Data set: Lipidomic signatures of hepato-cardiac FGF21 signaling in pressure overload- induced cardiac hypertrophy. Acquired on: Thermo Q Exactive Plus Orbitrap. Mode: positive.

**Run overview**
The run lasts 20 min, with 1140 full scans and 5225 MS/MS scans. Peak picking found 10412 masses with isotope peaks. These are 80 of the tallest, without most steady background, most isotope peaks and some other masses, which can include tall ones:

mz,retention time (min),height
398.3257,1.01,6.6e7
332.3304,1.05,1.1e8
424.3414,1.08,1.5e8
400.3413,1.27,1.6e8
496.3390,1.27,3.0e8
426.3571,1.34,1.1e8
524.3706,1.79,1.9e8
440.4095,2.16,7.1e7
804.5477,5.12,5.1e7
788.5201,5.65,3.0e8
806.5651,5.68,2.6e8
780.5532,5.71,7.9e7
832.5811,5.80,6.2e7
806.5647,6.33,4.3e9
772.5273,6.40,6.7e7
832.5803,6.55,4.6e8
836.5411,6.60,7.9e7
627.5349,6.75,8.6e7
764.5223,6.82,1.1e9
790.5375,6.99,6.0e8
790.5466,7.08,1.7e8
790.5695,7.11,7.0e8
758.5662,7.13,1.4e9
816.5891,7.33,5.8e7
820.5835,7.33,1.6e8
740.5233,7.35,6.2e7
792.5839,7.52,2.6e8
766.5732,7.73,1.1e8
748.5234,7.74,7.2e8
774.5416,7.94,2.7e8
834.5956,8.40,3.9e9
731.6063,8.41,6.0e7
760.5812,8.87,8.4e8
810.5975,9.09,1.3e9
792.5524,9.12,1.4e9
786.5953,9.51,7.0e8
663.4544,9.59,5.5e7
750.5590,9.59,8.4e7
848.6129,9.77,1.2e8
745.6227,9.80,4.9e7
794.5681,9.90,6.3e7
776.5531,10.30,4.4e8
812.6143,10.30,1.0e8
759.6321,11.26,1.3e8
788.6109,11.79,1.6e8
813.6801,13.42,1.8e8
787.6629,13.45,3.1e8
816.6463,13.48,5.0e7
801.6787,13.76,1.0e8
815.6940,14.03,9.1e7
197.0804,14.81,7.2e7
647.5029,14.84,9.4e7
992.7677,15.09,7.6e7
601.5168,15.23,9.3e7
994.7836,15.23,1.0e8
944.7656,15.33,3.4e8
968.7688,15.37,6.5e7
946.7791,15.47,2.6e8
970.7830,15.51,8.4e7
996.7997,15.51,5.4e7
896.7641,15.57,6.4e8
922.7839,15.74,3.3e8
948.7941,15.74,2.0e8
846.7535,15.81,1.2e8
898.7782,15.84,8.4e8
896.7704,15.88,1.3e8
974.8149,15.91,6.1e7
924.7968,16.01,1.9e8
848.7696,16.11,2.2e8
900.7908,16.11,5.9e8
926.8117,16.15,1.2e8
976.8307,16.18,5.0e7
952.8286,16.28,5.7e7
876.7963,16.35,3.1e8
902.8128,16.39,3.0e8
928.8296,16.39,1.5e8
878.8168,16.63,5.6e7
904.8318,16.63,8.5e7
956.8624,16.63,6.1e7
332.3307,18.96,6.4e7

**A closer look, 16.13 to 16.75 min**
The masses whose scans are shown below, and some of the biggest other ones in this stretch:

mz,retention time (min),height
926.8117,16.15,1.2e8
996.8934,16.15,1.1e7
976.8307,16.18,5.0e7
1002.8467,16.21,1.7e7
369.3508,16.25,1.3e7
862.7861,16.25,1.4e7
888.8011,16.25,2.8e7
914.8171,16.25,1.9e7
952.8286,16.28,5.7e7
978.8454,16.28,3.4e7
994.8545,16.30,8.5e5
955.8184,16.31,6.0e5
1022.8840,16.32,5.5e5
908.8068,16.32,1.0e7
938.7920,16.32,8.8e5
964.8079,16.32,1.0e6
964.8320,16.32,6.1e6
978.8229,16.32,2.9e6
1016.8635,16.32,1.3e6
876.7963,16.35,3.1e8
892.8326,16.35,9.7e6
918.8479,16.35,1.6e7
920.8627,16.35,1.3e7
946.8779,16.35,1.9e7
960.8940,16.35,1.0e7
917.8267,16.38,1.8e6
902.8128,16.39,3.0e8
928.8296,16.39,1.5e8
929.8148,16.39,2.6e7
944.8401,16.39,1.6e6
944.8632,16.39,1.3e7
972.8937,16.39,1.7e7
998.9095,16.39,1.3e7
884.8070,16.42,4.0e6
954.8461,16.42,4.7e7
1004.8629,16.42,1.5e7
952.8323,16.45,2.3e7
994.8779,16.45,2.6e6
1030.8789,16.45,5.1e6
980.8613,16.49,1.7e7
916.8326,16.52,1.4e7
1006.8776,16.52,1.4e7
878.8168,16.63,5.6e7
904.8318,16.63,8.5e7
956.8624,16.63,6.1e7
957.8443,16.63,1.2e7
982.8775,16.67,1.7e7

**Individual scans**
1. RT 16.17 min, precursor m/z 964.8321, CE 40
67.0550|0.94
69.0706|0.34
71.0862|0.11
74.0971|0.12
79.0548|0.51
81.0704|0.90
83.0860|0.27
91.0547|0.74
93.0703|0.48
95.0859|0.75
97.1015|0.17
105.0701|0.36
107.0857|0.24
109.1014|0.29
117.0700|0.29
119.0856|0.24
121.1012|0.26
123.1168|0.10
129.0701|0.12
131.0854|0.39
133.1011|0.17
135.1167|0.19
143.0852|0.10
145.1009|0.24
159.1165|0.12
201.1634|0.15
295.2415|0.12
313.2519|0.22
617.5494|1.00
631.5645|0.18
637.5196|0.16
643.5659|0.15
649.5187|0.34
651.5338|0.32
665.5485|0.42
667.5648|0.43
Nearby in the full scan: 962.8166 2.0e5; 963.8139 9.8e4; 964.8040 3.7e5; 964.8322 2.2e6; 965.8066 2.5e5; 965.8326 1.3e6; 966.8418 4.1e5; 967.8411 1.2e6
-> Ion formula probably C62H110NO6+.
Peak formulas, by exact mass: 67.0550: C5H7+; 69.0706: C5H9+; 71.0862: C5H11+; 79.0548: C6H7+; 81.0704: C6H9+; 83.0860: C6H11+; 91.0547: C7H7+; 93.0703: C7H9+; 95.0859: C7H11+; 97.1015: C7H13+; 105.0701: C8H9+; 107.0857: C8H11+; 109.1014: C8H13+; 117.0700: C9H9+; 119.0856: C9H11+; 121.1012: C9H13+; 123.1168: C9H15+; 129.0701: C10H9+; 131.0854: C10H11+; 133.1011: C10H13+; 135.1167: C10H15+; 143.0852: C11H11+; 145.1009: C11H13+; 159.1165: C12H15+; 201.1634: C15H21+; 295.2415: C22H31+; 313.2519: C22H33O+; 617.5494: C40H73O4+; 631.5645: C41H75O4+; 637.5196: C42H69O4+; 643.5659: C42H75O4+; 649.5187: C43H69O4+; 651.5338: C43H71O4+; 665.5485: C44H73O4+; 667.5648: C44H75O4+

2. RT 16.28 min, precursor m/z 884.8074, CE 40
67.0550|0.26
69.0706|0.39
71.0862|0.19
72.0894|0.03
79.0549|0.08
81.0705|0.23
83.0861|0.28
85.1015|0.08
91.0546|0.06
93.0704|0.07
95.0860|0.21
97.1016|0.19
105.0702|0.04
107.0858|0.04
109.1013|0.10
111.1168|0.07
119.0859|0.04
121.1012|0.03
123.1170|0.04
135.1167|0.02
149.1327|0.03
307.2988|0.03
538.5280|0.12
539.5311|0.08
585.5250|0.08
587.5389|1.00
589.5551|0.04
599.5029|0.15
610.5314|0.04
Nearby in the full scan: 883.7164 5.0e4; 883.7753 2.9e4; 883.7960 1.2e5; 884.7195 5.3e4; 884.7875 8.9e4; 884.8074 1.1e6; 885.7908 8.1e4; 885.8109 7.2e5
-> The ion is C57H106NO5+. This ion alone may not settle the call.
Peak formulas, by exact mass: 67.0550: C5H7+; 69.0706: C5H9+; 71.0862: C5H11+; 79.0549: C6H7+; 81.0705: C6H9+; 83.0861: C6H11+; 85.1015: C6H13+; 91.0546: C7H7+; 93.0704: C7H9+; 95.0860: C7H11+; 97.1016: C7H13+; 107.0858: C8H11+; 109.1013: C8H13+; 111.1168: C8H15+; 123.1170: C9H15+; 585.5250: C39H69O3+; 587.5389: C39H71O3+; 589.5551: C39H73O3+; 599.5029: C39H67O4+

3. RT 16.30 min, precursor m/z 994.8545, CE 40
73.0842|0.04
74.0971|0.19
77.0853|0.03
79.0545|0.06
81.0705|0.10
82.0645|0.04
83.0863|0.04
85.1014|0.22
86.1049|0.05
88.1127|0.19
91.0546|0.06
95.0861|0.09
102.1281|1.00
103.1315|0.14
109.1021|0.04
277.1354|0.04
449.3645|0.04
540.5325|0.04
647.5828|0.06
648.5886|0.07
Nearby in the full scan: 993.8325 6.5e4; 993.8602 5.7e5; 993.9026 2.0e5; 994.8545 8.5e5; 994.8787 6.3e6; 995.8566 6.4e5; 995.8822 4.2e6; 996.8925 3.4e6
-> Fragments with one fitting formula: 102.1281 C6H16N+, 95.0861 C7H11+, 91.0546 C7H7+, 88.1127 C5H14N+, 85.1014 C6H13+, 81.0705 C6H9+, 79.0545 C6H7+, 74.0971 C4H12N+. The spectrum may be mixed.

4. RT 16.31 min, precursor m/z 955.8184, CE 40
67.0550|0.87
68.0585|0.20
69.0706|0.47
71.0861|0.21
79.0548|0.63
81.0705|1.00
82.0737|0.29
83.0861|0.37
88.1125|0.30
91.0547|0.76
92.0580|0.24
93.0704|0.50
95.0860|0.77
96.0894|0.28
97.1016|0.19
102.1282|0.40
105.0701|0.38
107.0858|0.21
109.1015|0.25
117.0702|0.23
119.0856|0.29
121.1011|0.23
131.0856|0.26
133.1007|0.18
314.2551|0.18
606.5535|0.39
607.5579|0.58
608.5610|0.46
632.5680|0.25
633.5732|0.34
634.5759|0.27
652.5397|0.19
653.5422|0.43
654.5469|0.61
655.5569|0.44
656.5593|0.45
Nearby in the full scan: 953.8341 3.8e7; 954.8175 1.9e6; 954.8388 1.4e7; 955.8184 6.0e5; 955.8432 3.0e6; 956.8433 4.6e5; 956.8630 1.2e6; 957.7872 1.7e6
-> Fragments with one fitting formula: 133.1007 C10H13+, 131.0856 C10H11+, 121.1011 C9H13+, 119.0856 C9H11+, 117.0702 C9H9+, 109.1015 C8H13+, 107.0858 C8H11+, 105.0701 C8H9+, 102.1282 C6H16N+, 97.1016 C7H13+, 95.0860 C7H11+, 93.0704 C7H9+, 91.0547 C7H7+, 88.1125 C5H14N+, 83.0861 C6H11+, 81.0705 C6H9+, 79.0548 C6H7+, 71.0861 C5H11+, 69.0706 C5H9+, 67.0550 C5H7+. The spectrum may be mixed.

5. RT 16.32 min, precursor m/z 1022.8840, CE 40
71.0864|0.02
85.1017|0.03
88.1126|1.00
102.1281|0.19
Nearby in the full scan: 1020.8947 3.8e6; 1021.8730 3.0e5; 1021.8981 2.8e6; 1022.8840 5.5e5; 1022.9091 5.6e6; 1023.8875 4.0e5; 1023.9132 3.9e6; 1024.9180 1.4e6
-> Fragments with one fitting formula: 102.1281 C6H16N+, 88.1126 C5H14N+. The spectrum may be mixed.

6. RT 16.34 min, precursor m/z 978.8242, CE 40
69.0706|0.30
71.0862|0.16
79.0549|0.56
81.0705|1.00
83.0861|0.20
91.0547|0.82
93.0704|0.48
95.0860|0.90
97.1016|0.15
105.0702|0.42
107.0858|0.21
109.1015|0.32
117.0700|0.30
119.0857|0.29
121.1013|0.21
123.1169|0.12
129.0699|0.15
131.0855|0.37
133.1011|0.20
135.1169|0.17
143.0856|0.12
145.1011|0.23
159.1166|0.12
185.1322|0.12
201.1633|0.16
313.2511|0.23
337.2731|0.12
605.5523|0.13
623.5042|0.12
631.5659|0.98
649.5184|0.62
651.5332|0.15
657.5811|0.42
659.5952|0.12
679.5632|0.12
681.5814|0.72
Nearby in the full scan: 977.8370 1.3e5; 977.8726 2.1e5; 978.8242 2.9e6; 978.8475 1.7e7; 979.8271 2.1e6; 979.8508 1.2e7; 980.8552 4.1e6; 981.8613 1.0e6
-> Fragments with one fitting formula: 159.1166 C12H15+, 145.1011 C11H13+, 143.0856 C11H11+, 135.1169 C10H15+, 133.1011 C10H13+, 131.0855 C10H11+, 129.0699 C10H9+, 123.1169 C9H15+, 121.1013 C9H13+, 119.0857 C9H11+, 117.0700 C9H9+, 109.1015 C8H13+, 107.0858 C8H11+, 105.0702 C8H9+, 97.1016 C7H13+, 95.0860 C7H11+, 93.0704 C7H9+, 91.0547 C7H7+, 83.0861 C6H11+, 81.0705 C6H9+, 79.0549 C6H7+, 71.0862 C5H11+, 69.0706 C5H9+. The spectrum may be mixed.

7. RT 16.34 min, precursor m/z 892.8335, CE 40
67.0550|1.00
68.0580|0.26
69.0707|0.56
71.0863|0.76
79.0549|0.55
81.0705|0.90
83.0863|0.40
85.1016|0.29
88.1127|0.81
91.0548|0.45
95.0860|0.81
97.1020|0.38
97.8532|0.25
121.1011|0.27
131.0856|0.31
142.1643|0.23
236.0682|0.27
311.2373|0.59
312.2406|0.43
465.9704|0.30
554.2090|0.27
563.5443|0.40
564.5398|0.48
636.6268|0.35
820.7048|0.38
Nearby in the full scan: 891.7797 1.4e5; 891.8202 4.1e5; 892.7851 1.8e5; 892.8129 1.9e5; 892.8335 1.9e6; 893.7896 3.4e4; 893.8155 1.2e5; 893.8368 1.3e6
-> Ion formula probably C56H110NO6+.
Peak formulas, by exact mass: 67.0550: C5H7+; 69.0707: C5H9+; 71.0863: C5H11+; 79.0549: C6H7+; 81.0705: C6H9+; 83.0863: C6H11+; 85.1016: C6H13+; 91.0548: C7H7+; 95.0860: C7H11+; 97.1020: C7H13+; 121.1011: C9H13+; 131.0856: C10H11+; 311.2373: C22H31O+; 563.5443: C37H71O3+; 564.5398: C36H70NO3+

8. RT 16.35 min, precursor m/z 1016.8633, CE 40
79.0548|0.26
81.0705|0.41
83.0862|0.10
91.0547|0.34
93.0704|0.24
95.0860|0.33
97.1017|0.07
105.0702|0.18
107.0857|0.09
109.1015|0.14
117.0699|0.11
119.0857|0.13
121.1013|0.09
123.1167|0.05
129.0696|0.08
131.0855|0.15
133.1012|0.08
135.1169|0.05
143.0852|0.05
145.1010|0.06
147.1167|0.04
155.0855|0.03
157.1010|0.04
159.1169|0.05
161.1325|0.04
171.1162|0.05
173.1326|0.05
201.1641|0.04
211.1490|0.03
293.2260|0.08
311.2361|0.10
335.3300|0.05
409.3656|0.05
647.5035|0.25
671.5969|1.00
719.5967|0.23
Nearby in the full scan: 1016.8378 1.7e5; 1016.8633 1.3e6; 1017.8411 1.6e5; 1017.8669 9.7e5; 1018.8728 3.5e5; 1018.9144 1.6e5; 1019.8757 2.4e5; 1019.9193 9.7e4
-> Likely formula C66H110O6 ([M+NH4]+, ion C66H114NO6+). Class: Glycerolipids.
Peak formulas, by exact mass: 79.0548: C6H7+; 81.0705: C6H9+; 83.0862: C6H11+; 91.0547: C7H7+; 93.0704: C7H9+; 95.0860: C7H11+; 97.1017: C7H13+; 105.0702: C8H9+; 107.0857: C8H11+; 109.1015: C8H13+; 117.0699: C9H9+; 119.0857: C9H11+; 121.1013: C9H13+; 123.1167: C9H15+; 129.0696: C10H9+; 131.0855: C10H11+; 133.1012: C10H13+; 135.1169: C10H15+; 143.0852: C11H11+; 145.1010: C11H13+; 157.1010: C12H13+; 159.1169: C12H15+; 161.1325: C12H17+; 173.1326: C13H17+; 293.2260: C22H29+; 311.2361: C22H31O+; 335.3300: C23H43O+; 647.5035: C43H67O4+; 671.5969: C44H79O4+; 719.5967: C48H79O4+

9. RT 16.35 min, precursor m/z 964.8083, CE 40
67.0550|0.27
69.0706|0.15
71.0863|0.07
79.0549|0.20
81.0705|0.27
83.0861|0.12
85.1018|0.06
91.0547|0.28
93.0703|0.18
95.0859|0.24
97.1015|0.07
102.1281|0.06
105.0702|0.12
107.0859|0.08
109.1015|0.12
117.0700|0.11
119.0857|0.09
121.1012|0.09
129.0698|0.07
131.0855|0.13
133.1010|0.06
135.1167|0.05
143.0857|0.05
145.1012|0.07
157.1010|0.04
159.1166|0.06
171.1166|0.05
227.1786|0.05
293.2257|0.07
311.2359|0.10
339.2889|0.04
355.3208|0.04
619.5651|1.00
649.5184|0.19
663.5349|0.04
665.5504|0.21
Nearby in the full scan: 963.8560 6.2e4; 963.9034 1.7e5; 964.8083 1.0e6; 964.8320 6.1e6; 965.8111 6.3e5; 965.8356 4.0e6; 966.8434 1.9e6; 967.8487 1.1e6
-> Fragments with one fitting formula: 171.1166 C13H15+, 159.1166 C12H15+, 145.1012 C11H13+, 133.1010 C10H13+, 131.0855 C10H11+, 129.0698 C10H9+, 121.1012 C9H13+, 119.0857 C9H11+, 117.0700 C9H9+, 109.1015 C8H13+, 107.0859 C8H11+, 105.0702 C8H9+, 102.1281 C6H16N+, 97.1015 C7H13+, 95.0859 C7H11+, 93.0703 C7H9+, 91.0547 C7H7+, 85.1018 C6H13+, 83.0861 C6H11+, 81.0705 C6H9+, 79.0549 C6H7+, 71.0863 C5H11+, 69.0706 C5H9+, 67.0550 C5H7+. The spectrum may be mixed.

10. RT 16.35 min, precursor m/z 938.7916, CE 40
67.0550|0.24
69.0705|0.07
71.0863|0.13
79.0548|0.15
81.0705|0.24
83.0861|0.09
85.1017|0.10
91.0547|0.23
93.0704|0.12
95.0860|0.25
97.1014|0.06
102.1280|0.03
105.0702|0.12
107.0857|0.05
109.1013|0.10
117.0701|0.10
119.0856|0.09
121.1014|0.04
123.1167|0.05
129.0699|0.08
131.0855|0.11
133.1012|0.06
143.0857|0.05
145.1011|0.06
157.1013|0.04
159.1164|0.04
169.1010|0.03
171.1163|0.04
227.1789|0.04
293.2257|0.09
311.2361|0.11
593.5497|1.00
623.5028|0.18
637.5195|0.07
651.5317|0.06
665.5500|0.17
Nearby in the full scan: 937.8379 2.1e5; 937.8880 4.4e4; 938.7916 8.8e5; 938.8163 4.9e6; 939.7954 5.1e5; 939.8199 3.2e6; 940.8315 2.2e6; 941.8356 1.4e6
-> Fragments with one fitting formula: 145.1011 C11H13+, 133.1012 C10H13+, 131.0855 C10H11+, 129.0699 C10H9+, 119.0856 C9H11+, 117.0701 C9H9+, 109.1013 C8H13+, 107.0857 C8H11+, 105.0702 C8H9+, 97.1014 C7H13+, 95.0860 C7H11+, 93.0704 C7H9+, 91.0547 C7H7+, 85.1017 C6H13+, 83.0861 C6H11+, 81.0705 C6H9+, 79.0548 C6H7+, 71.0863 C5H11+, 69.0705 C5H9+, 67.0550 C5H7+. The spectrum may be mixed.

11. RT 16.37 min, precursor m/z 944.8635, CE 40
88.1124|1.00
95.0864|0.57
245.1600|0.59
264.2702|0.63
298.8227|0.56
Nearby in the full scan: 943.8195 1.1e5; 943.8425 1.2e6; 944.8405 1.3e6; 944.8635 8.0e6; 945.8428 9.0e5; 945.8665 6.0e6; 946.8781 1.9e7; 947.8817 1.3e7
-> The ion is C60H114NO6+.
Peak formulas, by exact mass: 95.0864: C7H11+; 264.2702: C18H34N+

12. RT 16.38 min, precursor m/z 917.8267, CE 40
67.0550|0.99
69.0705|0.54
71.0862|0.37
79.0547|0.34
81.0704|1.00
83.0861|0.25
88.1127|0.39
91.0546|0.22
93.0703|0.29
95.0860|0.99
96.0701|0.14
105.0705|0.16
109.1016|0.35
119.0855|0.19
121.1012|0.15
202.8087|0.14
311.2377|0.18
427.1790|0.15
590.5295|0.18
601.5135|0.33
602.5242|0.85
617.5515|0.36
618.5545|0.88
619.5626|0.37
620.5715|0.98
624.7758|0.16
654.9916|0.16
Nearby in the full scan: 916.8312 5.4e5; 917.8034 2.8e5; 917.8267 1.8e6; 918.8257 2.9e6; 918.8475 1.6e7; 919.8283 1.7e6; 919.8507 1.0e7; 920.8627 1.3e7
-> Fragments with one fitting formula: 121.1012 C9H13+, 119.0855 C9H11+, 109.1016 C8H13+, 105.0705 C8H9+, 95.0860 C7H11+, 93.0703 C7H9+, 91.0546 C7H7+, 88.1127 C5H14N+, 83.0861 C6H11+, 81.0704 C6H9+, 79.0547 C6H7+, 71.0862 C5H11+, 69.0705 C5H9+, 67.0550 C5H7+.

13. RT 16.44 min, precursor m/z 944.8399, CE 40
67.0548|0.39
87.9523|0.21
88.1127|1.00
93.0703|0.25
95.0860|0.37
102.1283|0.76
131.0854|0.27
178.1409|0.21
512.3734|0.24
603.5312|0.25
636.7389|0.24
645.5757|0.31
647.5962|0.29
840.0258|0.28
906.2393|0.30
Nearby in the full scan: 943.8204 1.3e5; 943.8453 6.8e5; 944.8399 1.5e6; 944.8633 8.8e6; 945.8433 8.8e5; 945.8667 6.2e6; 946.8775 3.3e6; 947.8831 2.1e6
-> Fragments with one fitting formula: 131.0854 C10H11+, 102.1283 C6H16N+, 95.0860 C7H11+, 93.0703 C7H9+, 88.1127 C5H14N+, 67.0548 C5H7+. The spectrum may be mixed.

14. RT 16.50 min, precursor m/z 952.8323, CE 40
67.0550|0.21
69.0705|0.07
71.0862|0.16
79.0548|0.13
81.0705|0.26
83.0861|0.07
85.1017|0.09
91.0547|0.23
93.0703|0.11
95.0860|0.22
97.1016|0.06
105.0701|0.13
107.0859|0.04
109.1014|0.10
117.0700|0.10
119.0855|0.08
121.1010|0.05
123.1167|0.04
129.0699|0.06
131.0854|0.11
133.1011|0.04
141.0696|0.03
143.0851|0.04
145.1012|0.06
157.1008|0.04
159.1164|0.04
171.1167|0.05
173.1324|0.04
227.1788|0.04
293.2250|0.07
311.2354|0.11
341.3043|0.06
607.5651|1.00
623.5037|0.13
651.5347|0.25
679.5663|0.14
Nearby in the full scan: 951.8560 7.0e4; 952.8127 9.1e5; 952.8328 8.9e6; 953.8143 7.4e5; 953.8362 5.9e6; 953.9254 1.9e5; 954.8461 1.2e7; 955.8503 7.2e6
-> Level 3: TG 58:6 | C61H106O6 | [M+NH4]+.
Peak formulas, by exact mass: 67.0550: C5H7+; 69.0705: C5H9+; 71.0862: C5H11+; 79.0548: C6H7+; 81.0705: C6H9+; 83.0861: C6H11+; 85.1017: C6H13+; 91.0547: C7H7+; 93.0703: C7H9+; 95.0860: C7H11+; 97.1016: C7H13+; 105.0701: C8H9+; 109.1014: C8H13+; 117.0700: C9H9+; 119.0855: C9H11+; 121.1010: C9H13+; 129.0699: C10H9+; 131.0854: C10H11+; 133.1011: C10H13+; 143.0851: C11H11+; 145.1012: C11H13+; 159.1164: C12H15+; 171.1167: C13H15+; 341.3043: C21H41O3+; 607.5651: C39H75O4+; 623.5037: C41H67O4+; 651.5347: C43H71O4+; 679.5663: C45H75O4+

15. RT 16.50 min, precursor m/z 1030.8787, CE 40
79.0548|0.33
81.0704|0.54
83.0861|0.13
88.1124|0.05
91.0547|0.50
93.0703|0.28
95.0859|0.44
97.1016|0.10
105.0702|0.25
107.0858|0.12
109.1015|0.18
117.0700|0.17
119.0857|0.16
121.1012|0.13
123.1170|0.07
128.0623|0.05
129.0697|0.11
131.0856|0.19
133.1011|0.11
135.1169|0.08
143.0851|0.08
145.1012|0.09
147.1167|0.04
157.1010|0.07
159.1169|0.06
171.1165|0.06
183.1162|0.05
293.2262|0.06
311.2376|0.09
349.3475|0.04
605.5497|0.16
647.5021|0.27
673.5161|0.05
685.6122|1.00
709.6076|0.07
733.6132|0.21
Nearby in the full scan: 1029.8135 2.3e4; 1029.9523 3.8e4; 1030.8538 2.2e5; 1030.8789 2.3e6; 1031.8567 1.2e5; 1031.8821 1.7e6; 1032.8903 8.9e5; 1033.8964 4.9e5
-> The ion is C67H116NO6+. Class: Glycerolipids.
Peak formulas, by exact mass: 79.0548: C6H7+; 81.0704: C6H9+; 83.0861: C6H11+; 91.0547: C7H7+; 93.0703: C7H9+; 95.0859: C7H11+; 97.1016: C7H13+; 105.0702: C8H9+; 107.0858: C8H11+; 109.1015: C8H13+; 117.0700: C9H9+; 119.0857: C9H11+; 121.1012: C9H13+; 123.1170: C9H15+; 129.0697: C10H9+; 131.0856: C10H11+; 133.1011: C10H13+; 135.1169: C10H15+; 143.0851: C11H11+; 145.1012: C11H13+; 147.1167: C11H15+; 157.1010: C12H13+; 159.1169: C12H15+; 171.1165: C13H15+; 293.2262: C22H29+; 311.2376: C22H31O+; 349.3475: C24H45O+; 605.5497: C39H73O4+; 647.5021: C43H67O4+; 685.6122: C45H81O4+; 733.6132: C49H81O4+

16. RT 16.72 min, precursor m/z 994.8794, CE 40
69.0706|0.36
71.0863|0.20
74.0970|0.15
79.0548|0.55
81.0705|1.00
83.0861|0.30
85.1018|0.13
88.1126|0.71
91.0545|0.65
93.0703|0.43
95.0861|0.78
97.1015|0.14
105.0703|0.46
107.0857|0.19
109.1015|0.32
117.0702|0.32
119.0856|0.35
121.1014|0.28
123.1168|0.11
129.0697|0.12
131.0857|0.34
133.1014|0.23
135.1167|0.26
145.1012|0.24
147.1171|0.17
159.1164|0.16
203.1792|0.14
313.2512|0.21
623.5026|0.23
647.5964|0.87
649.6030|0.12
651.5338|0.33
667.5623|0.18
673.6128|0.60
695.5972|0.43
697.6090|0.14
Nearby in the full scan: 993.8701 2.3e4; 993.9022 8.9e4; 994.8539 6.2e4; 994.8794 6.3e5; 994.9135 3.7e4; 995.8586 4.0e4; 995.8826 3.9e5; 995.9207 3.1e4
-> The ion is C64H116NO6+.
Peak formulas, by exact mass: 69.0706: C5H9+; 71.0863: C5H11+; 79.0548: C6H7+; 81.0705: C6H9+; 83.0861: C6H11+; 85.1018: C6H13+; 91.0545: C7H7+; 93.0703: C7H9+; 95.0861: C7H11+; 97.1015: C7H13+; 105.0703: C8H9+; 107.0857: C8H11+; 109.1015: C8H13+; 117.0702: C9H9+; 119.0856: C9H11+; 121.1014: C9H13+; 123.1168: C9H15+; 129.0697: C10H9+; 131.0857: C10H11+; 133.1014: C10H13+; 135.1167: C10H15+; 145.1012: C11H13+; 147.1171: C11H15+; 159.1164: C12H15+; 203.1792: C15H23+; 623.5026: C41H67O4+; 647.5964: C42H79O4+; 651.5338: C43H71O4+; 673.6128: C44H81O4+; 695.5972: C46H79O4+

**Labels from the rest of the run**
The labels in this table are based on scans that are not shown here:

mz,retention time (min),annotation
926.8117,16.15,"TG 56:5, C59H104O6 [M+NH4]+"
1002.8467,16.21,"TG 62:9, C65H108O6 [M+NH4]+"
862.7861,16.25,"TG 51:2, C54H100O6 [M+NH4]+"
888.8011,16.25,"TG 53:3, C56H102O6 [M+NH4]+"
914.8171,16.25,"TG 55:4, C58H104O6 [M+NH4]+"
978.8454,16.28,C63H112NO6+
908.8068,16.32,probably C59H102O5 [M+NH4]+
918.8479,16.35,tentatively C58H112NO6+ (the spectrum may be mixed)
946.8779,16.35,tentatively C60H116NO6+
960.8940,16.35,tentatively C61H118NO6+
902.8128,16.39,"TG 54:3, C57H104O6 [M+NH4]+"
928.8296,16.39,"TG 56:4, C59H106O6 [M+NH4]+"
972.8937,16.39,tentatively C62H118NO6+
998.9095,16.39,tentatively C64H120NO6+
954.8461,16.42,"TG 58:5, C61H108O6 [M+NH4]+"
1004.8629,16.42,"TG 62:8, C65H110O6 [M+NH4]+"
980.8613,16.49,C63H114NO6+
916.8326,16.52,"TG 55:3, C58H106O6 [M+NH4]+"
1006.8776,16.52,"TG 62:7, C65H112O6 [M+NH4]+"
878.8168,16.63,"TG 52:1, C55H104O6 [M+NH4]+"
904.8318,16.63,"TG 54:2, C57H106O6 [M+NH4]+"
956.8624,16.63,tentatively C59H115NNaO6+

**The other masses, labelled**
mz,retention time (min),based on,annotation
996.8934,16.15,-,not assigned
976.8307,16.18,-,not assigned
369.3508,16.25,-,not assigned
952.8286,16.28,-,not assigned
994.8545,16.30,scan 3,not assigned
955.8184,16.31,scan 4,not assigned
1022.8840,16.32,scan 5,not assigned
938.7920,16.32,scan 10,not assigned
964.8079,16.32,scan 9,not assigned
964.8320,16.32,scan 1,tentatively C62H110NO6+
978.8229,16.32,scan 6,not assigned
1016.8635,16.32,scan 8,probably C66H110O6 [M+NH4]+
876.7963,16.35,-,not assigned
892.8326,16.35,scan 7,tentatively C56H110NO6+
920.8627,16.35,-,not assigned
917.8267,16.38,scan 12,not assigned
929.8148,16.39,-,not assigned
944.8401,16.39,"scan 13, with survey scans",probably an isotope peak of 943.8428
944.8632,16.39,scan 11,C60H114NO6+
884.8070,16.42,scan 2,probably C57H106NO5+
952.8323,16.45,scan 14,"TG 58:6, C61H106O6 [M+NH4]+"
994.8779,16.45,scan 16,C64H116NO6+
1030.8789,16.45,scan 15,C67H116NO6+
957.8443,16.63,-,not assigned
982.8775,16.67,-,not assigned